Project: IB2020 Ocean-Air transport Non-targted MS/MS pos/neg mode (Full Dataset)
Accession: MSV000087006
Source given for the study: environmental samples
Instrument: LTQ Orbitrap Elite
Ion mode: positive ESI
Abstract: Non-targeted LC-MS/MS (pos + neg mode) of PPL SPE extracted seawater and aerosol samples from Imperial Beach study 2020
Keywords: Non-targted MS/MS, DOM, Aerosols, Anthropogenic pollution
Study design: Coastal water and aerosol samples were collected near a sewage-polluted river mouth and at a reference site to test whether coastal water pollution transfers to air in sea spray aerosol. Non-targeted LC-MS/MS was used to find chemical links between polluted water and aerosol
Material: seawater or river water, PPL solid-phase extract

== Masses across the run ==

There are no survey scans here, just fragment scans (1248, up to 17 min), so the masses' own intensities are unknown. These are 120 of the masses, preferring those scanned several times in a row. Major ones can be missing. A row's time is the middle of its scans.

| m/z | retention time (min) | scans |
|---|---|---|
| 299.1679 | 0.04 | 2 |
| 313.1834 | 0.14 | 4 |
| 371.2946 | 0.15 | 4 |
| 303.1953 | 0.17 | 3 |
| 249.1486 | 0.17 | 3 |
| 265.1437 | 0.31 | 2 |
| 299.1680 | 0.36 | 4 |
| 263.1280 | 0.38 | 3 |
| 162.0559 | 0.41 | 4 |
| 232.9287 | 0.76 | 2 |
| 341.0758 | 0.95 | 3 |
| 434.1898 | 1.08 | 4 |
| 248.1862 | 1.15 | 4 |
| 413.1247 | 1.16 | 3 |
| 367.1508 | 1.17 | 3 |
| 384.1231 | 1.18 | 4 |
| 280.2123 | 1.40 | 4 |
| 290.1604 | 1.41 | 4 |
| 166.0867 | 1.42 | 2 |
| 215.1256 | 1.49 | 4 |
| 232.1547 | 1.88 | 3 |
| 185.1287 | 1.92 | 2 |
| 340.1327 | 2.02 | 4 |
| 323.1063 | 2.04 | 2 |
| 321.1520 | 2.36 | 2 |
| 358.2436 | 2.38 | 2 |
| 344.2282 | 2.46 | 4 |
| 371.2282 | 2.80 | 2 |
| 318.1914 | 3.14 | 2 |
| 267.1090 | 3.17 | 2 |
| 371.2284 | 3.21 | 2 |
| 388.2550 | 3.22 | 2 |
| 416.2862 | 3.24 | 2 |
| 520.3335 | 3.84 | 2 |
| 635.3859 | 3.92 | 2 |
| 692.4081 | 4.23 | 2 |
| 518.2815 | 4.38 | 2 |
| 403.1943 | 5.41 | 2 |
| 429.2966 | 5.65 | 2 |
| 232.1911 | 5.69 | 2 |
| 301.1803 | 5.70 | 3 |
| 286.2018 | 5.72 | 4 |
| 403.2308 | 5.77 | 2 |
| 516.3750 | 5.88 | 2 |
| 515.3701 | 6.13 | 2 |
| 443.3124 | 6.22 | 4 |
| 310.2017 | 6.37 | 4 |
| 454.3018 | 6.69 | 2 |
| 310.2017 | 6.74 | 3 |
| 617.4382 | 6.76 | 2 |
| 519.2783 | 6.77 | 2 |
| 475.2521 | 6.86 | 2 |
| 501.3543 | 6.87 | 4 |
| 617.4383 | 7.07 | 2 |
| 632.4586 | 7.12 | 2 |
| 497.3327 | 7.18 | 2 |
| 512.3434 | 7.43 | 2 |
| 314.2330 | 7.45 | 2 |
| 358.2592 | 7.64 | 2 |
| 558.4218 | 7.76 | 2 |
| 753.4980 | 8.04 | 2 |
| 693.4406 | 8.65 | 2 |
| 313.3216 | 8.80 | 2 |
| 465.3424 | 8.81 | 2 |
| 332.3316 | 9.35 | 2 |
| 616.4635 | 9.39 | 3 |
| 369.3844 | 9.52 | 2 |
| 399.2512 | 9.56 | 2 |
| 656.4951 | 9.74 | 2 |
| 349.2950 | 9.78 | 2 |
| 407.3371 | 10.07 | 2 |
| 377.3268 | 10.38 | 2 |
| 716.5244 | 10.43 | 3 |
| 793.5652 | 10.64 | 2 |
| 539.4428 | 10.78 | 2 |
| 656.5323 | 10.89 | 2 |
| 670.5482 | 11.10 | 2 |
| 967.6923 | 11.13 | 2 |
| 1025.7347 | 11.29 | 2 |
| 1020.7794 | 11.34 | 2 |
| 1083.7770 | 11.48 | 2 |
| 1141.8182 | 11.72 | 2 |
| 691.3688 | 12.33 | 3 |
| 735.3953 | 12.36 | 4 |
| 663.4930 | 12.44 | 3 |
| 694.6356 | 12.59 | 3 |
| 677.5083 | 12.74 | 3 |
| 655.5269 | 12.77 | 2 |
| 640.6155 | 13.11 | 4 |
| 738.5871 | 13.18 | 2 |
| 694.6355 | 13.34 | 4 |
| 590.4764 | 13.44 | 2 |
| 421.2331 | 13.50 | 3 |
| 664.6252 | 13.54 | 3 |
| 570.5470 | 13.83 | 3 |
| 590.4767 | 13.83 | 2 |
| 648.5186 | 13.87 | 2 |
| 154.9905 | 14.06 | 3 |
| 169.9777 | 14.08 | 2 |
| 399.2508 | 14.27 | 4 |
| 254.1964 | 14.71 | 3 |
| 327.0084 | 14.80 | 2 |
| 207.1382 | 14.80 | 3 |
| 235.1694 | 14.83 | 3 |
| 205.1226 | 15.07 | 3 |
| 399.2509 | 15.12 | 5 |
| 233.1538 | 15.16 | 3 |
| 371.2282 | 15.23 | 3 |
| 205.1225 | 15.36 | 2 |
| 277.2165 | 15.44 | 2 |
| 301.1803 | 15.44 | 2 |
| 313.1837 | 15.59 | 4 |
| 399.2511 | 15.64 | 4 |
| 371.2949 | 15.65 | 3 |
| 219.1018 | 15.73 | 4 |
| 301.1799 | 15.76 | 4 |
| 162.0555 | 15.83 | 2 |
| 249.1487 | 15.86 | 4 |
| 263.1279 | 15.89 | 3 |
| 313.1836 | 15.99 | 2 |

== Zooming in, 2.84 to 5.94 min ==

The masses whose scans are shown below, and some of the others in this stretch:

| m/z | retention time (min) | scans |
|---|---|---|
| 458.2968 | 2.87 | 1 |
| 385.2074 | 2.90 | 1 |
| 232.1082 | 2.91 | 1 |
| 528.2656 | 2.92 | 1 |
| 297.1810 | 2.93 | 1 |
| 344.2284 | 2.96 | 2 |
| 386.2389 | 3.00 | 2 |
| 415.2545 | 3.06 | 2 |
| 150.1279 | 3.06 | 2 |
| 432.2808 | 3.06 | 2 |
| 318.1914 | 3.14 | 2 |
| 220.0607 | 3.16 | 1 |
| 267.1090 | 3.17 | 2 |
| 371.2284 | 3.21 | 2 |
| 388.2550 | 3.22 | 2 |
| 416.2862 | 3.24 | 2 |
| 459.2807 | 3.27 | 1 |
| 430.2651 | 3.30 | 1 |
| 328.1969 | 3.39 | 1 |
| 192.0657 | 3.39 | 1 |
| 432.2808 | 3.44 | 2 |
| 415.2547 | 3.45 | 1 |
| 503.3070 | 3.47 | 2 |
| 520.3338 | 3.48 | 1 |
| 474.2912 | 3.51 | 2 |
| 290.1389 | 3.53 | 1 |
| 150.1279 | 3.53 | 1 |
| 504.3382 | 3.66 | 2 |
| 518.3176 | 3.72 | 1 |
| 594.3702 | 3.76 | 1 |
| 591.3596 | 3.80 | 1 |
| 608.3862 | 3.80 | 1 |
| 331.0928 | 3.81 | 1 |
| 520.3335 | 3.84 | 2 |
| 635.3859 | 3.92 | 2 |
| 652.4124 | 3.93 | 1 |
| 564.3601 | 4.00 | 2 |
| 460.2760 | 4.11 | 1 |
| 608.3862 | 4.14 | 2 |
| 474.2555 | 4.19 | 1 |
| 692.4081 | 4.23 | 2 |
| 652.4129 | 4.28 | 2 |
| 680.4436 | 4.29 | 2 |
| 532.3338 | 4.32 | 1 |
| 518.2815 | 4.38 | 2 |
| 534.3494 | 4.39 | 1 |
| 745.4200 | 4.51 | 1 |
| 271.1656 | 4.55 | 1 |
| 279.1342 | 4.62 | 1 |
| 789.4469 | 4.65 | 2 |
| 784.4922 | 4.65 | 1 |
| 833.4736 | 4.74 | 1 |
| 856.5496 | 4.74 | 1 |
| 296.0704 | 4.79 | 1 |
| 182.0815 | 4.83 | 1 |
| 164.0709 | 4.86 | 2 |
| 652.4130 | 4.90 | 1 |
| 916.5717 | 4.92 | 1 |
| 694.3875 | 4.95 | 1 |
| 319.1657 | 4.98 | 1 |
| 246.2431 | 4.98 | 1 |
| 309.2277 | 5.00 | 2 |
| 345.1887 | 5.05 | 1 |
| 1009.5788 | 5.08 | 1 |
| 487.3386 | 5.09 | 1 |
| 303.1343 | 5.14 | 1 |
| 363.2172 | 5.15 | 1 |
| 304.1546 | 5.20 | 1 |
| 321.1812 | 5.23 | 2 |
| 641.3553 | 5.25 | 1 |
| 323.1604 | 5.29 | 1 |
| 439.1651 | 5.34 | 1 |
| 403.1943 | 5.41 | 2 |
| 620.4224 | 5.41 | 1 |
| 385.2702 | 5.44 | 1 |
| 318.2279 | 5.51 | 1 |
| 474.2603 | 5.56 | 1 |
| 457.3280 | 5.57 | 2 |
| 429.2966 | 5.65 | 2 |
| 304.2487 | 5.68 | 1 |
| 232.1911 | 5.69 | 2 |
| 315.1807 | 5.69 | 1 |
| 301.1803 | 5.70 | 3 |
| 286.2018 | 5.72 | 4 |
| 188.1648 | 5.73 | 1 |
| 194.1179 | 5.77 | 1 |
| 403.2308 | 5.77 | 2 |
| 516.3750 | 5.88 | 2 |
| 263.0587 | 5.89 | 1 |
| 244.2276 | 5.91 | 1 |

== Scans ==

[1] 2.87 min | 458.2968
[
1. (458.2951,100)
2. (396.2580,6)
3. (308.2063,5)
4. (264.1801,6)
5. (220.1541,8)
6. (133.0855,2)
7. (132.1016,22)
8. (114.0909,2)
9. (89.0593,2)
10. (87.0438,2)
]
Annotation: Likely formula C20H43NO10 ([M+H]+, ion C20H44NO10+).
Fragment ions:
m/z 87.0438 C4H7O2+
m/z 89.0593 C4H9O2+
m/z 114.0909 C6H12NO+
m/z 132.1016 C6H14NO2+
m/z 133.0855 C6H13O3+
m/z 220.1541 C10H22NO4+
m/z 264.1801 C12H26NO5+
m/z 308.2063 C14H30NO6+
m/z 396.2580 C18H38NO8+
m/z 458.2951 C20H44NO10+ (precursor)
Candidates for C20H43NO10 [M+H]+, with the chance of each:
OCCOCCOCCOCCNCCOCCOCCOCCOCCOCCO (0.26)
OCCOCCOCCOCCN(CCOCCOCCO)CCOCCOCCO (in silico) (0.03)
OCCOCCOCCOCCN(CCOCCO)CCOCCOCCOCCO (in silico) (0.03)
other (0.68)

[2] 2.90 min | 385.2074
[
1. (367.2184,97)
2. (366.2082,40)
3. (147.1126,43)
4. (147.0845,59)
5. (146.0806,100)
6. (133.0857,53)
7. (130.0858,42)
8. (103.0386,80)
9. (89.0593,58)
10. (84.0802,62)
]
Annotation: Small ions: 147.1126 C6H15N2O2+, 146.0806 C6H12NO3+, 133.0857 C6H13O3+, 130.0858 C6H12NO2+, 103.0386 C4H7O3+, 89.0593 C4H9O2+, 84.0802 C5H10N+. No confident formula. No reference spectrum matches.

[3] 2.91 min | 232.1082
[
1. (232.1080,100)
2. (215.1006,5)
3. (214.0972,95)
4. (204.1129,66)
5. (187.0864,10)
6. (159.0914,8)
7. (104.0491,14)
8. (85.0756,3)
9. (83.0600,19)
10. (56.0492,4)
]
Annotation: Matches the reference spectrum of 4-Formylaminoantipyrine. Formula C12H13N3O2, ion [M+H]+, structure Cc1c(NC=O)c(=O)n(-c2ccccc2)n1C.
Fragment ions:
m/z 56.0492 C3H6N+
m/z 83.0600 C4H7N2+
m/z 85.0756 C4H9N2+
m/z 104.0491 C7H6N+
m/z 159.0914 C10H11N2+
m/z 187.0864 C11H11N2O+
m/z 204.1129 C11H14N3O+
m/z 214.0972 C12H12N3O+
m/z 232.1080 C12H14N3O2+ (precursor)

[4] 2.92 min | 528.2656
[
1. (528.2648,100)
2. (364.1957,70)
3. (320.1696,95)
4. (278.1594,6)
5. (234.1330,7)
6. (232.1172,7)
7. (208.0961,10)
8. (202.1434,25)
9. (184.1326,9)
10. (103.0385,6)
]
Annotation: Precursor ion composition C22H42NO13+; no structure assigned.
Fragment ions:
m/z 103.0385 C4H7O3+
m/z 184.1326 C10H18NO2+
m/z 202.1434 C10H20NO3+
m/z 208.0961 C11H14NO3+
m/z 232.1172 C10H18NO5+
m/z 234.1330 C10H20NO5+
m/z 278.1594 C12H24NO6+
m/z 320.1696 C14H26NO7+
m/z 364.1957 C16H30NO8+
m/z 528.2648 C22H42NO13+ (precursor)

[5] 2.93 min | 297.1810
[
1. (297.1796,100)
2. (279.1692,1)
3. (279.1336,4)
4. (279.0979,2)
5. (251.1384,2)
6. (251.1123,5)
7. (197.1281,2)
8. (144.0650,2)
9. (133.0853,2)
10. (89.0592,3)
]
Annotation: Tentative composition C15H25N2O4+.
Fragment ions:
m/z 144.0650 C6H10NO3+
m/z 197.1281 C10H17N2O2+
m/z 251.1384 C13H19N2O3+
m/z 279.1692 C15H23N2O3+
m/z 297.1796 C15H25N2O4+ (precursor)

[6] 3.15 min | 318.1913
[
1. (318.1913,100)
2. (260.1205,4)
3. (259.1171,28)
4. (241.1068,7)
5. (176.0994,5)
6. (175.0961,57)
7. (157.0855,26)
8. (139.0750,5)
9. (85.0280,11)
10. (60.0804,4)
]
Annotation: Composition C15H28NO6+; not identified further.
Fragment ions:
m/z 60.0804 C3H10N+
m/z 85.0280 C4H5O2+
m/z 139.0750 C8H11O2+
m/z 157.0855 C8H13O3+
m/z 175.0961 C8H15O4+
m/z 241.1068 C12H17O5+
m/z 259.1171 C12H19O6+
m/z 318.1913 C15H28NO6+ (precursor)

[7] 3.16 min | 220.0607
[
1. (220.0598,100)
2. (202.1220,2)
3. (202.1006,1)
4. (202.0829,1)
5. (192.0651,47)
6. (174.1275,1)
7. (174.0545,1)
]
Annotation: Likely formula C11H9NO4 ([M+H]+, ion C11H10NO4+).
Fragment ions:
m/z 192.0651 C10H10NO3+
m/z 220.0598 C11H10NO4+ (precursor)
Candidates for C11H9NO4 [M+H]+, with the chance of each:
4-hydroxy-8-methoxyquinoline-2-carboxylic acid, COc1cccc2c(O)cc(C(=O)O)nc12 (0.42)
COc1cc(C(=O)O)nc2c(O)cccc12 (0.04)
7-Methoxy-4-oxo-1,4-dihydroquinoline-2-carboxylic acid, COc1ccc2c(=O)cc(C(=O)O)[nH]c2c1 (0.04)
6-Methoxykynurenic acid, COc1ccc2[nH]c(C(=O)O)cc(=O)c2c1 (0.03)
other (0.47)

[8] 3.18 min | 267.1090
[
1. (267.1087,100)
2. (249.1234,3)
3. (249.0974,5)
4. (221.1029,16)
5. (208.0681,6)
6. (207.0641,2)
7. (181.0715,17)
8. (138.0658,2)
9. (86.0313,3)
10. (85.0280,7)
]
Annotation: [M+H]+ of C11H14N4O4; best candidate, uncertain: 1-(3-carboxypropyl)-3,7-dimethylxanthine, Cn1cnc2c1c(=O)n(CCCC(=O)O)c(=O)n2C.
Fragment ions:
m/z 85.0280 C4H5O2+
m/z 138.0658 C6H8N3O+
m/z 181.0715 C7H9N4O2+
m/z 221.1029 C10H13N4O2+
m/z 249.0974 C11H13N4O3+
m/z 267.1087 C11H15N4O4+ (precursor)
Candidates for C11H14N4O4 [M+H]+, with the chance of each:
1-(3-carboxypropyl)-3,7-dimethylxanthine, Cn1cnc2c1c(=O)n(CCCC(=O)O)c(=O)n2C (0.59)
other (0.41)

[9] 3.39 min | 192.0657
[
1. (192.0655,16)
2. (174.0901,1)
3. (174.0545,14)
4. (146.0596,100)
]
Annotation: Likely formula C10H9NO3 ([M+H]+, ion C10H10NO3+).
Fragment ions:
m/z 146.0596 C9H8NO+
m/z 174.0545 C10H8NO2+
m/z 192.0655 C10H10NO3+ (precursor)
Candidates for C10H9NO3 [M+H]+, with the chance of each:
(2-oxo-2,3-dihydro-1H-indol-3-yl)acetic acid, O=C(O)CC1C(O)=Nc2ccccc21 (0.27)
other (0.73)

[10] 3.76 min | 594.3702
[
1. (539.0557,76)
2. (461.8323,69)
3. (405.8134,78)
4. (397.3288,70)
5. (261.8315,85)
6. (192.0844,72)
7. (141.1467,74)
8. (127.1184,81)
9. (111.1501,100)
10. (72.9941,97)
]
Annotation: Composition C25H56NO14+; not identified further. A better scan would help confirm this. Much of the strong signal is not assigned to this ion.

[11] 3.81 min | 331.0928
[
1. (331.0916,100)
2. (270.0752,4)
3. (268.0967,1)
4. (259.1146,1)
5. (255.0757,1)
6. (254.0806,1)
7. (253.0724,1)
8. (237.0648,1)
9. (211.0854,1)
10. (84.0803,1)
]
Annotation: [M+H]+ of C16H14N2O6; best candidate, uncertain: COC(=O)c1c(C)nc(C)c(C(=O)O)c1-c1ccccc1[N+](=O)[O-].
Fragment ions:
m/z 211.0854 C13H11N2O+
m/z 237.0648 C14H9N2O2+
m/z 253.0724 C15H11NO3+•
m/z 254.0806 C15H12NO3+
m/z 255.0757 C14H11N2O3+
m/z 270.0752 C15H12NO4+
m/z 331.0916 C16H15N2O6+ (precursor)
Candidates for C16H14N2O6 [M+H]+, with the chance of each:
COC(=O)c1c(C)nc(C)c(C(=O)O)c1-c1ccccc1[N+](=O)[O-] (0.69)
other (0.31)

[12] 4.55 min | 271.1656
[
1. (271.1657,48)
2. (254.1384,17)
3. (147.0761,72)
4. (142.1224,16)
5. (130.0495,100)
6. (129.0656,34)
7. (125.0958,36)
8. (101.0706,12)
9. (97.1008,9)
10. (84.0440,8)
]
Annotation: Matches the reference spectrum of FA 8:1 amide of glutamine: C13H22N2O4, ion [M+H]+.
Fragment ions:
m/z 84.0440 C4H6NO+
m/z 97.1008 C7H13+
m/z 101.0706 C4H9N2O+
m/z 125.0958 C8H13O+
m/z 129.0656 C5H9N2O2+
m/z 130.0495 C5H8NO3+
m/z 142.1224 C8H16NO+
m/z 147.0761 C5H11N2O3+
m/z 254.1384 C13H20NO4+
m/z 271.1657 C13H23N2O4+ (precursor)

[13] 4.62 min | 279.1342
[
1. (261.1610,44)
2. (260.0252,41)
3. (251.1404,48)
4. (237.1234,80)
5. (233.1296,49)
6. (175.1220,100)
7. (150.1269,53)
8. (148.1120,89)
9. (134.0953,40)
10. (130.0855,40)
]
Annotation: Precursor loses C2H2O to 237.1234. Small ions: 150.1269 C10H16N+, 148.1120 C10H14N+, 130.0855 C6H12NO2+. No confident formula. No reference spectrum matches.

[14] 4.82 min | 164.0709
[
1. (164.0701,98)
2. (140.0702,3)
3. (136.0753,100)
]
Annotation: Composition C9H10NO2+; not identified further.
Fragment ions:
m/z 136.0753 C8H10NO+
m/z 164.0701 C9H10NO2+ (precursor)

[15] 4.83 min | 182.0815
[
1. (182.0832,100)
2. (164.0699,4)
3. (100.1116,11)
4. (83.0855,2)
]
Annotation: Composition C9H12NO3+; not identified further. A better scan would help confirm this.

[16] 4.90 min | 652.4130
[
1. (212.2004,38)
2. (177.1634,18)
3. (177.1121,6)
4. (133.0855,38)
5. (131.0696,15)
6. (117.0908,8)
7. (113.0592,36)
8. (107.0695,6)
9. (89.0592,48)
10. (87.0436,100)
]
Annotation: Composition C28H62NO15+; not identified further. Likely class: Organooxygen compounds.
Fragment ions:
m/z 87.0436 C4H7O2+
m/z 89.0592 C4H9O2+
m/z 107.0695 C4H11O3+
m/z 113.0592 C6H9O2+
m/z 117.0908 C6H13O2+
m/z 131.0696 C6H11O3+
m/z 133.0855 C6H13O3+
m/z 177.1121 C8H17O4+
m/z 177.1634 C13H21+
m/z 212.2004 C13H26NO+

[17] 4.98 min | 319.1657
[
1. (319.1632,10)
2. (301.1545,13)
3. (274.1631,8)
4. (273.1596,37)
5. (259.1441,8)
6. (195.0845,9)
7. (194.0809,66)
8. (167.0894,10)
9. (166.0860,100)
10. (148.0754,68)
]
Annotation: Likely formula C17H22N2O4 ([M+H]+, ion C17H23N2O4+).
Fragment ions:
m/z 148.0754 C9H10NO+
m/z 166.0860 C9H12NO2+
m/z 194.0809 C10H12NO3+
m/z 259.1441 C15H19N2O2+
m/z 273.1596 C16H21N2O2+
m/z 301.1545 C17H21N2O3+
m/z 319.1632 C17H23N2O4+ (precursor)

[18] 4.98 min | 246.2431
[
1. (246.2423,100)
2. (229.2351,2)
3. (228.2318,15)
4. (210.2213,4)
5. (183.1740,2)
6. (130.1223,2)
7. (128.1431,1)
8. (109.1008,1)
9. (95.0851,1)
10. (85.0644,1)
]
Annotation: Likely formula C14H31NO2 ([M+H]+, ion C14H32NO2+).
Fragment ions:
m/z 85.0644 C5H9O+
m/z 95.0851 C7H11+
m/z 109.1008 C8H13+
m/z 128.1431 C8H18N+
m/z 130.1223 C7H16NO+
m/z 183.1740 C12H23O+
m/z 210.2213 C14H28N+
m/z 228.2318 C14H30NO+
m/z 246.2423 C14H32NO2+ (precursor)

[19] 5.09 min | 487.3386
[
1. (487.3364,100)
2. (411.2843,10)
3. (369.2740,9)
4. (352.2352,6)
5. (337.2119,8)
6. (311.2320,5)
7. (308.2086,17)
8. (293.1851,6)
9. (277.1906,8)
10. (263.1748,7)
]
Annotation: No confident formula. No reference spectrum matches.

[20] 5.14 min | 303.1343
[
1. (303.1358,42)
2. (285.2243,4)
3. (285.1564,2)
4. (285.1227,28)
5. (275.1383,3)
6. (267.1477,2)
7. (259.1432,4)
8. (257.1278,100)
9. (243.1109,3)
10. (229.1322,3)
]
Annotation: Likely formula C16H18N2O4 ([M+H]+, ion C16H19N2O4+).
Fragment ions:
m/z 257.1278 C15H17N2O2+
m/z 259.1432 C15H19N2O2+
m/z 285.1227 C16H17N2O3+
m/z 303.1358 C16H19N2O4+ (precursor)
Candidates for C16H18N2O4 [M+H]+, with the chance of each:
C=CC1=C(C)C(=CC2=C(C)C(CCC(=O)O)C(=O)N2)NC1=O (0.10)
CCC1=C(C)C(=O)NC1=CC1=NC(=O)C(CCC(=O)O)=C1C (in silico) (0.07)
other (0.83)

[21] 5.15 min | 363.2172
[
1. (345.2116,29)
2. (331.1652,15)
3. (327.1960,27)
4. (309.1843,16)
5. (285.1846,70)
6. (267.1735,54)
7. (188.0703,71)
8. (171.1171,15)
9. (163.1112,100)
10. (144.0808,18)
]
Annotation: Likely formula C21H30O5 ([M+H]+, ion C21H31O5+). Likely class: Steroids and steroid derivatives.
Fragment ions:
m/z 163.1112 C11H15O+
m/z 171.1171 C13H15+
m/z 267.1735 C19H23O+
m/z 285.1846 C19H25O2+
m/z 309.1843 C21H25O2+
Candidates for C21H30O5 [M+H]+, with the chance of each:
CC12CCC(=O)C=C1CCC1C2C(=O)CC2(C)C1CCC2(O)C(O)CO (0.16)
CC12CCC(=O)C=C1CCC1C2C(=O)CC2(C)C(C(O)CO)CCC12O (0.05)
CC(=O)C1C(O)C(O)C2C3CCC4=CC(=O)CCC4(C)C3C(O)CC12C (0.04)
CC(=O)C1(O)CCC2C3CC4OC45CC(=O)CCC5(C)C3C(O)CC21C (0.04)
other (0.71)

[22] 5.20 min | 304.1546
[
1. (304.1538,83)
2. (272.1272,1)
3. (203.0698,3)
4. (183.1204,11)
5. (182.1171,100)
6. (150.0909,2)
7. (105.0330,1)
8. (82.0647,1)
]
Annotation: [M+H]+, C17H21NO4, COC(=O)C1C(OC(=O)c2ccccc2)CC2CCC1N2C, Cocaine [level 2].
Fragment ions:
m/z 82.0647 C5H8N+
m/z 105.0330 C7H5O+ benzoyl
m/z 150.0909 C9H12NO+
m/z 182.1171 C10H16NO2+ (*C1CC2CCC(C1C(=O)OC)N2C)
m/z 272.1272 C16H18NO3+
m/z 304.1538 C17H22NO4+ (precursor)

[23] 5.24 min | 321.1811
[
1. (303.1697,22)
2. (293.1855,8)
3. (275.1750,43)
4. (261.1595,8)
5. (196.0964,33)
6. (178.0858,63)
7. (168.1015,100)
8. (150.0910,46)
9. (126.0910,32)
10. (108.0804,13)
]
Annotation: Likely formula C17H24N2O4 ([M+H]+, ion C17H25N2O4+).
Fragment ions:
m/z 108.0804 C7H10N+
m/z 126.0910 C7H12NO+
m/z 150.0910 C9H12NO+
m/z 168.1015 C9H14NO2+
m/z 178.0858 C10H12NO2+
m/z 196.0964 C10H14NO3+
m/z 261.1595 C15H21N2O2+
m/z 275.1750 C16H23N2O2+
m/z 293.1855 C16H25N2O3+
m/z 303.1697 C17H23N2O3+

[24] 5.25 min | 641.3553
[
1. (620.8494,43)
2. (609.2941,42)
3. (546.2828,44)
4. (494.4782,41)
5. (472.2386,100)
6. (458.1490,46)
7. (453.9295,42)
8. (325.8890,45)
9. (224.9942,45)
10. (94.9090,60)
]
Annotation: Composition C34H49N4O8+; not identified further. Another ion of the same compound would help confirm this.

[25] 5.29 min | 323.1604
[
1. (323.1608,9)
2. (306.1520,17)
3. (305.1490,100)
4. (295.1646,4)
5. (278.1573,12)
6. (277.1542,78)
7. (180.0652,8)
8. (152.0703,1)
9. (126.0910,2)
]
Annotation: Likely formula C16H22N2O5 ([M+H]+, ion C16H23N2O5+).
Fragment ions:
m/z 180.0652 C9H10NO3+
m/z 277.1542 C15H21N2O3+
m/z 305.1490 C16H21N2O4+
m/z 323.1608 C16H23N2O5+ (precursor)

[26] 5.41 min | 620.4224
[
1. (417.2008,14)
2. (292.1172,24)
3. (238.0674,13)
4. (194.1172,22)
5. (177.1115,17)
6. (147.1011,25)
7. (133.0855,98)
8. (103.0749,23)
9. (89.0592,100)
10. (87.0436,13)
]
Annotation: Composition C28H62NO13+; not identified further.
Fragment ions:
m/z 87.0436 C4H7O2+
m/z 89.0592 C4H9O2+
m/z 103.0749 C5H11O2+
m/z 133.0855 C6H13O3+
m/z 147.1011 C7H15O3+
m/z 177.1115 C8H17O4+
m/z 194.1172 C11H16NO2+
m/z 292.1172 C15H18NO5+

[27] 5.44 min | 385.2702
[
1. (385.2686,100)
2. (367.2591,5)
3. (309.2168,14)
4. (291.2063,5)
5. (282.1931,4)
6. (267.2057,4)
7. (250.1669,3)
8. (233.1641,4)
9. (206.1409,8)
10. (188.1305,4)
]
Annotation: Tentative composition C20H37N2O5+.
Fragment ions:
m/z 188.1305 C12H16N2+•
m/z 206.1409 C12H18N2O+•
m/z 250.1669 C14H22N2O2+•
m/z 267.2057 C15H27N2O2+
m/z 282.1931 C15H26N2O3+•
m/z 291.2063 C17H27N2O2+
m/z 309.2168 C17H29N2O3+
m/z 385.2686 C20H37N2O5+ (precursor)

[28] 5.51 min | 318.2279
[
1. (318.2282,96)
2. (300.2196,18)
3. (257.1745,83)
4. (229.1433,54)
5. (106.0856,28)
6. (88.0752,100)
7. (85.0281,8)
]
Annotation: Likely formula C16H31NO5 ([M+H]+, ion C16H32NO5+).
Fragment ions:
m/z 85.0281 C4H5O2+
m/z 88.0752 C4H10NO+
m/z 106.0856 C4H12NO2+
m/z 229.1433 C12H21O4+
m/z 257.1745 C14H25O4+
m/z 318.2282 C16H32NO5+ (precursor)
Candidates for C16H31NO5 [M+H]+, with the chance of each:
O=C(O)CCCCCCCCCCC(=O)OCCNCCO (in silico) (0.20)
other (0.80)

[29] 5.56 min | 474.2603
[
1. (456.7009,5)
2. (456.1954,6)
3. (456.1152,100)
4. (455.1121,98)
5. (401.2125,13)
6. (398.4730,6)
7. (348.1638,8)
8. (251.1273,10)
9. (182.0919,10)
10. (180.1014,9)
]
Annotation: Tentative composition C25H36N3O6+. A better scan would help confirm this.

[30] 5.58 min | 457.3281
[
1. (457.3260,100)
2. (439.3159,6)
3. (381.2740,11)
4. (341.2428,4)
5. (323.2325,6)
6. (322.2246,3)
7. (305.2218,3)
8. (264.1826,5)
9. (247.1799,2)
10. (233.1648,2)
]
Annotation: Tentative composition C24H45N2O6+.
Fragment ions:
m/z 233.1648 C14H21N2O+
m/z 247.1799 C15H23N2O+
m/z 264.1826 C15H24N2O2+•
m/z 322.2246 C18H30N2O3+•
m/z 323.2325 C18H31N2O3+
m/z 341.2428 C18H33N2O4+
m/z 381.2740 C21H37N2O4+
m/z 439.3159 C24H43N2O5+
m/z 457.3260 C24H45N2O6+ (precursor)

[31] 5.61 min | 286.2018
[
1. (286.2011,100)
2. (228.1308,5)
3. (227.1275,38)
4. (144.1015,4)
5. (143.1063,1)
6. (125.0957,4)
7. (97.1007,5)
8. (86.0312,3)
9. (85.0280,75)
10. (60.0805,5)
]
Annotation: Composition C15H28NO4+; not identified further. Likely class: Fatty Acyls.
Fragment ions:
m/z 60.0805 C3H10N+
m/z 85.0280 C4H5O2+
m/z 97.1007 C7H13+
m/z 125.0957 C8H13O+
m/z 144.1015 C7H14NO2+
m/z 227.1275 C12H19O4+
m/z 286.2011 C15H28NO4+ (precursor)

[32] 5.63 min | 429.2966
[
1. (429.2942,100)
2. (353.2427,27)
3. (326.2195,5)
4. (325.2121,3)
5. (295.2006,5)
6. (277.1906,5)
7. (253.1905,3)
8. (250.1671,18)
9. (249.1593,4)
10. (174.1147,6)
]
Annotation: Tentative composition C22H41N2O6+.
Fragment ions:
m/z 174.1147 C11H14N2+•
m/z 250.1671 C14H22N2O2+•
m/z 253.1905 C14H25N2O2+
m/z 295.2006 C16H27N2O3+
m/z 326.2195 C17H30N2O4+•
m/z 353.2427 C19H33N2O4+
m/z 429.2942 C22H41N2O6+ (precursor)

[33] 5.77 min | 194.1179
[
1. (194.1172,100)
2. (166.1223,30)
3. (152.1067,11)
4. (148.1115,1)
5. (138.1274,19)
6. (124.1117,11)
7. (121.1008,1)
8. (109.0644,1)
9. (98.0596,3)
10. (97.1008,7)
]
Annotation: Composition C11H16NO2+; not identified further.
Fragment ions:
m/z 97.1008 C7H13+
m/z 98.0596 C5H8NO+
m/z 109.0644 C7H9O+
m/z 124.1117 C8H14N+
m/z 138.1274 C9H16N+
m/z 152.1067 C9H14NO+
m/z 166.1223 C10H16NO+
m/z 194.1172 C11H16NO2+ (precursor)

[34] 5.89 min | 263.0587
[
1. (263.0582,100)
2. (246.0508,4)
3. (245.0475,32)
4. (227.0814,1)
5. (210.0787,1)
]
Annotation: Clonixin, Cc1c(Cl)cccc1Nc1ncccc1C(=O)O; C13H11ClN2O2, [M+H]+. No standard was run.
Fragment ions:
m/z 245.0475 C13H10ClN2O+
m/z 263.0582 C13H12ClN2O2+ (precursor)
Candidates for C13H11ClN2O2 [M+H]+, with the chance of each:
Clonixin, Cc1c(Cl)cccc1Nc1ncccc1C(=O)O (0.94)
other (0.06)

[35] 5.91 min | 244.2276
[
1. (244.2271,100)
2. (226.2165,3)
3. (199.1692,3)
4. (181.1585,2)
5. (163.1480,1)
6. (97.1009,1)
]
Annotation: Likely formula C14H29NO2 ([M+H]+, ion C14H30NO2+).
Fragment ions:
m/z 97.1009 C7H13+
m/z 163.1480 C12H19+
m/z 181.1585 C12H21O+
m/z 199.1692 C12H23O2+
m/z 226.2165 C14H28NO+
m/z 244.2271 C14H30NO2+ (precursor)

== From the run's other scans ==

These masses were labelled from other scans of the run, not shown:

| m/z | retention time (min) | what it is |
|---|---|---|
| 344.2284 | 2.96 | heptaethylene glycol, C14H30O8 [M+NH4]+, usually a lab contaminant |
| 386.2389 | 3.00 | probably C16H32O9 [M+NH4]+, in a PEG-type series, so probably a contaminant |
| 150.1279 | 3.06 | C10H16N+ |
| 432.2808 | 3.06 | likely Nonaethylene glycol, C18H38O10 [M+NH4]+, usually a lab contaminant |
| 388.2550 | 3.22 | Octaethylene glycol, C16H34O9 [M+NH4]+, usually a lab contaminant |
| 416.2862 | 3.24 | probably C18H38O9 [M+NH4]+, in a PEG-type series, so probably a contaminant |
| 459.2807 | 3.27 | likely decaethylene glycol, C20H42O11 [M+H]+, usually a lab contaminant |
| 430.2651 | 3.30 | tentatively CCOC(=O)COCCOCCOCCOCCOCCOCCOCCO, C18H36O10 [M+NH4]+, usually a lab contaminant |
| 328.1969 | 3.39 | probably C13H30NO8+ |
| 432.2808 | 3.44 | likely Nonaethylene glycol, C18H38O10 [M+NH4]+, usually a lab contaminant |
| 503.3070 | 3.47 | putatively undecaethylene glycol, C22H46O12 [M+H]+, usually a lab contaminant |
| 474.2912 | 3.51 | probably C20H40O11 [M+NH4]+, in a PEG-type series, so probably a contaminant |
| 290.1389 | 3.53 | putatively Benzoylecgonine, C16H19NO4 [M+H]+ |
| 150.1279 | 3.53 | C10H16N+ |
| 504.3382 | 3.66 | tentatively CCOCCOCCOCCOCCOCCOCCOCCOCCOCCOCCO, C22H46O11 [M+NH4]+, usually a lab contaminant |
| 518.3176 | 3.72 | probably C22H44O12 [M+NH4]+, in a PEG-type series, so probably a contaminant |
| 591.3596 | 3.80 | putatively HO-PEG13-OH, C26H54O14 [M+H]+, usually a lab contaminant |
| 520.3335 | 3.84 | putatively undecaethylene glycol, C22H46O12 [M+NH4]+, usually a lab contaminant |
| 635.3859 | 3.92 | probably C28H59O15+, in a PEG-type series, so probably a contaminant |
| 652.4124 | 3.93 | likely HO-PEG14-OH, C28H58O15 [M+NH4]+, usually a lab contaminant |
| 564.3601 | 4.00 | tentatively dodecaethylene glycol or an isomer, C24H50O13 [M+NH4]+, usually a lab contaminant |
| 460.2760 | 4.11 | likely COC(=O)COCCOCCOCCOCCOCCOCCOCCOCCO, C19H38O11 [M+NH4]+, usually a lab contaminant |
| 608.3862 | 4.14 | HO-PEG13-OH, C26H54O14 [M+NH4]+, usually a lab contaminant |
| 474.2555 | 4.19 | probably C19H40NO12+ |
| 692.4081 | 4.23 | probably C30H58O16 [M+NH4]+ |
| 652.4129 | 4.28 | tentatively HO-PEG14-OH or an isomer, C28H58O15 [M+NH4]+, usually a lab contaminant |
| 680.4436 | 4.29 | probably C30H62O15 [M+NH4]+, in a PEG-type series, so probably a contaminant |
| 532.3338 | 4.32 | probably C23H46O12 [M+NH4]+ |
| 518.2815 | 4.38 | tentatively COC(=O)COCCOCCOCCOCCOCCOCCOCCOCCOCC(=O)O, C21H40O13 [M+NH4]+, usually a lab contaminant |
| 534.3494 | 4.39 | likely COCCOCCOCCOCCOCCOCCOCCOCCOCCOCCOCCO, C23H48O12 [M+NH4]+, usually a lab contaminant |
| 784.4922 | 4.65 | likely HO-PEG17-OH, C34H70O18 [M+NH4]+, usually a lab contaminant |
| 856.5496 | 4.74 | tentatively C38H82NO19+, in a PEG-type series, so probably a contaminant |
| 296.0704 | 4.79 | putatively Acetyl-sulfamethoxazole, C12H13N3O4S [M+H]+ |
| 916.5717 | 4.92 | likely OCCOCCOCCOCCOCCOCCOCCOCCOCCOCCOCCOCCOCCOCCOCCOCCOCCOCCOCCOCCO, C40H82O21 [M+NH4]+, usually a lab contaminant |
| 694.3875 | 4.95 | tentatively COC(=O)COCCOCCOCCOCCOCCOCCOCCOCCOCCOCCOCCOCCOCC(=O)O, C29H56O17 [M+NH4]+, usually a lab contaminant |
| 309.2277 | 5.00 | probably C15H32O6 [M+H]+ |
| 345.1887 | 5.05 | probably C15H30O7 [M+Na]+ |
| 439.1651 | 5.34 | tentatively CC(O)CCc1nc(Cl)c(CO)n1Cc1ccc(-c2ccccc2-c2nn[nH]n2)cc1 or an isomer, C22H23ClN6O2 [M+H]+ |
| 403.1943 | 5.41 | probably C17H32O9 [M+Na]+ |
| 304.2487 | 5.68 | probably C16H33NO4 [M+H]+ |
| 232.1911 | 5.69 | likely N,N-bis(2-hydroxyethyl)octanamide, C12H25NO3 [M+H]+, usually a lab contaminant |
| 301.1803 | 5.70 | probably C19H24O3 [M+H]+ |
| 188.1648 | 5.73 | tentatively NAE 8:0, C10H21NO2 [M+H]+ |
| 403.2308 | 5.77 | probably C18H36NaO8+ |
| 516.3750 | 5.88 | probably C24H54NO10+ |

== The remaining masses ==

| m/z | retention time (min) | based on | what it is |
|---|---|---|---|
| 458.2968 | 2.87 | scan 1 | probably C20H43NO10 [M+H]+ |
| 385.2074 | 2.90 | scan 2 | unknown |
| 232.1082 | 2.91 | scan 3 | putatively 4-Formylaminoantipyrine, C12H13N3O2 [M+H]+ |
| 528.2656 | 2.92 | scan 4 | C22H42NO13+ |
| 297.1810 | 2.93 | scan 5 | tentatively C15H25N2O4+ |
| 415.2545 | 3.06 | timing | probably [M+H]+ of the molecule that gives 432.2808 (likely Nonaethylene glycol), usually a lab contaminant |
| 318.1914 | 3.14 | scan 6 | C15H28NO6+ |
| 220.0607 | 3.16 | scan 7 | probably C11H9NO4 [M+H]+ |
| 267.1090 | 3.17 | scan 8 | tentatively 1-(3-carboxypropyl)-3,7-dimethylxanthine, C11H14N4O4 [M+H]+ |
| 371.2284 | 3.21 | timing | probably [M+H]+ of the molecule that gives 388.2550 (Octaethylene glycol), usually a lab contaminant |
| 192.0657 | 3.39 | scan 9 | probably C10H9NO3 [M+H]+ |
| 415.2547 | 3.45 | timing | probably [M+H]+ of the molecule that gives 432.2808 (likely Nonaethylene glycol), usually a lab contaminant |
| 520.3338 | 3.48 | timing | probably [M+NH4]+ of the molecule that gives 503.3070 (putatively undecaethylene glycol), usually a lab contaminant |
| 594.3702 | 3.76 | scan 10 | probably C25H56NO14+ (the spectrum may be mixed) |
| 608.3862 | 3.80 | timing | probably [M+NH4]+ of the molecule that gives 591.3596 (putatively HO-PEG13-OH), usually a lab contaminant |
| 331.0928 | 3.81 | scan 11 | tentatively COC(=O)c1c(C)nc(C)c(C(=O)O)c1-c1ccccc1[N+](=O)[O-], C16H14N2O6 [M+H]+ |
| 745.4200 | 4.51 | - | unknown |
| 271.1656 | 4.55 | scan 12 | putatively FA 8:1 amide of glutamine, C13H22N2O4 [M+H]+ |
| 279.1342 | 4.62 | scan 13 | unknown |
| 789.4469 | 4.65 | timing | probably [M+Na]+ of the molecule that gives 784.4922 (likely HO-PEG17-OH), usually a lab contaminant |
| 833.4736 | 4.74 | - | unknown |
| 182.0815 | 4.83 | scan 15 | probably C9H12NO3+ |
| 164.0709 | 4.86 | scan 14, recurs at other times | C9H10NO2+ (perhaps background, or a peak's tail) |
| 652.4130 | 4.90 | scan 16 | C28H62NO15+, in a PEG-type series, so probably a contaminant |
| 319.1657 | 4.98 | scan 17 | probably C17H22N2O4 [M+H]+ |
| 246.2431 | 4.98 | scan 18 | probably C14H31NO2 [M+H]+ |
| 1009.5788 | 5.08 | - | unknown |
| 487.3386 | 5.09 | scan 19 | unknown |
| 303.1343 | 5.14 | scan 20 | probably C16H18N2O4 [M+H]+ |
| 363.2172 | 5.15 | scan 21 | probably C21H30O5 [M+H]+ |
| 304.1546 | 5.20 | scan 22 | putatively Cocaine, C17H21NO4 [M+H]+ |
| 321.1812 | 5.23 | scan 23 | probably C17H24N2O4 [M+H]+ |
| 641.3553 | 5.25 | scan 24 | probably C34H49N4O8+ |
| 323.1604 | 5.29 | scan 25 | probably C16H22N2O5 [M+H]+ |
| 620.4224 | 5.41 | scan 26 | C28H62NO13+ |
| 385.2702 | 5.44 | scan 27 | tentatively C20H37N2O5+ |
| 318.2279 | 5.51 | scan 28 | probably C16H31NO5 [M+H]+ |
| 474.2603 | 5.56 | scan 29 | tentatively C25H36N3O6+ |
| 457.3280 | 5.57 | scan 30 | tentatively C24H45N2O6+ |
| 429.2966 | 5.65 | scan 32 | tentatively C22H41N2O6+ |
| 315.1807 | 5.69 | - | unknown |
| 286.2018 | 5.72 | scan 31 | C15H28NO4+ |
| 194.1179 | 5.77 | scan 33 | C11H16NO2+ |
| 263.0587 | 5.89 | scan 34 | Clonixin, C13H11ClN2O2 [M+H]+ |
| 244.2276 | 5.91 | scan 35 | probably C14H29NO2 [M+H]+ |

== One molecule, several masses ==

- At 3.06 min, 2 masses probably come from one molecule, likely Nonaethylene glycol (C18H38O10), usually a lab contaminant: 432.2808 [M+NH4]+ and 415.2545 [M+H]+.
- At 3.22 min, 2 masses probably come from one molecule, Octaethylene glycol (C16H34O9), usually a lab contaminant: 388.2550 [M+NH4]+ and 371.2284 [M+H]+.
- At 3.44 min, 2 masses probably come from one molecule, likely Nonaethylene glycol (C18H38O10), usually a lab contaminant: 432.2808 [M+NH4]+ and 415.2547 [M+H]+.
- At 3.47 min, 2 masses probably come from one molecule, putatively undecaethylene glycol (C22H46O12), usually a lab contaminant: 503.3070 [M+H]+ and 520.3338 [M+NH4]+.
- At 3.80 min, 2 masses probably come from one molecule, putatively HO-PEG13-OH (C26H54O14), usually a lab contaminant: 591.3596 [M+H]+ and 608.3862 [M+NH4]+.
- At 4.65 min, 2 masses probably come from one molecule, likely HO-PEG17-OH (C34H70O18), usually a lab contaminant: 784.4922 [M+NH4]+ and 789.4469 [M+Na]+.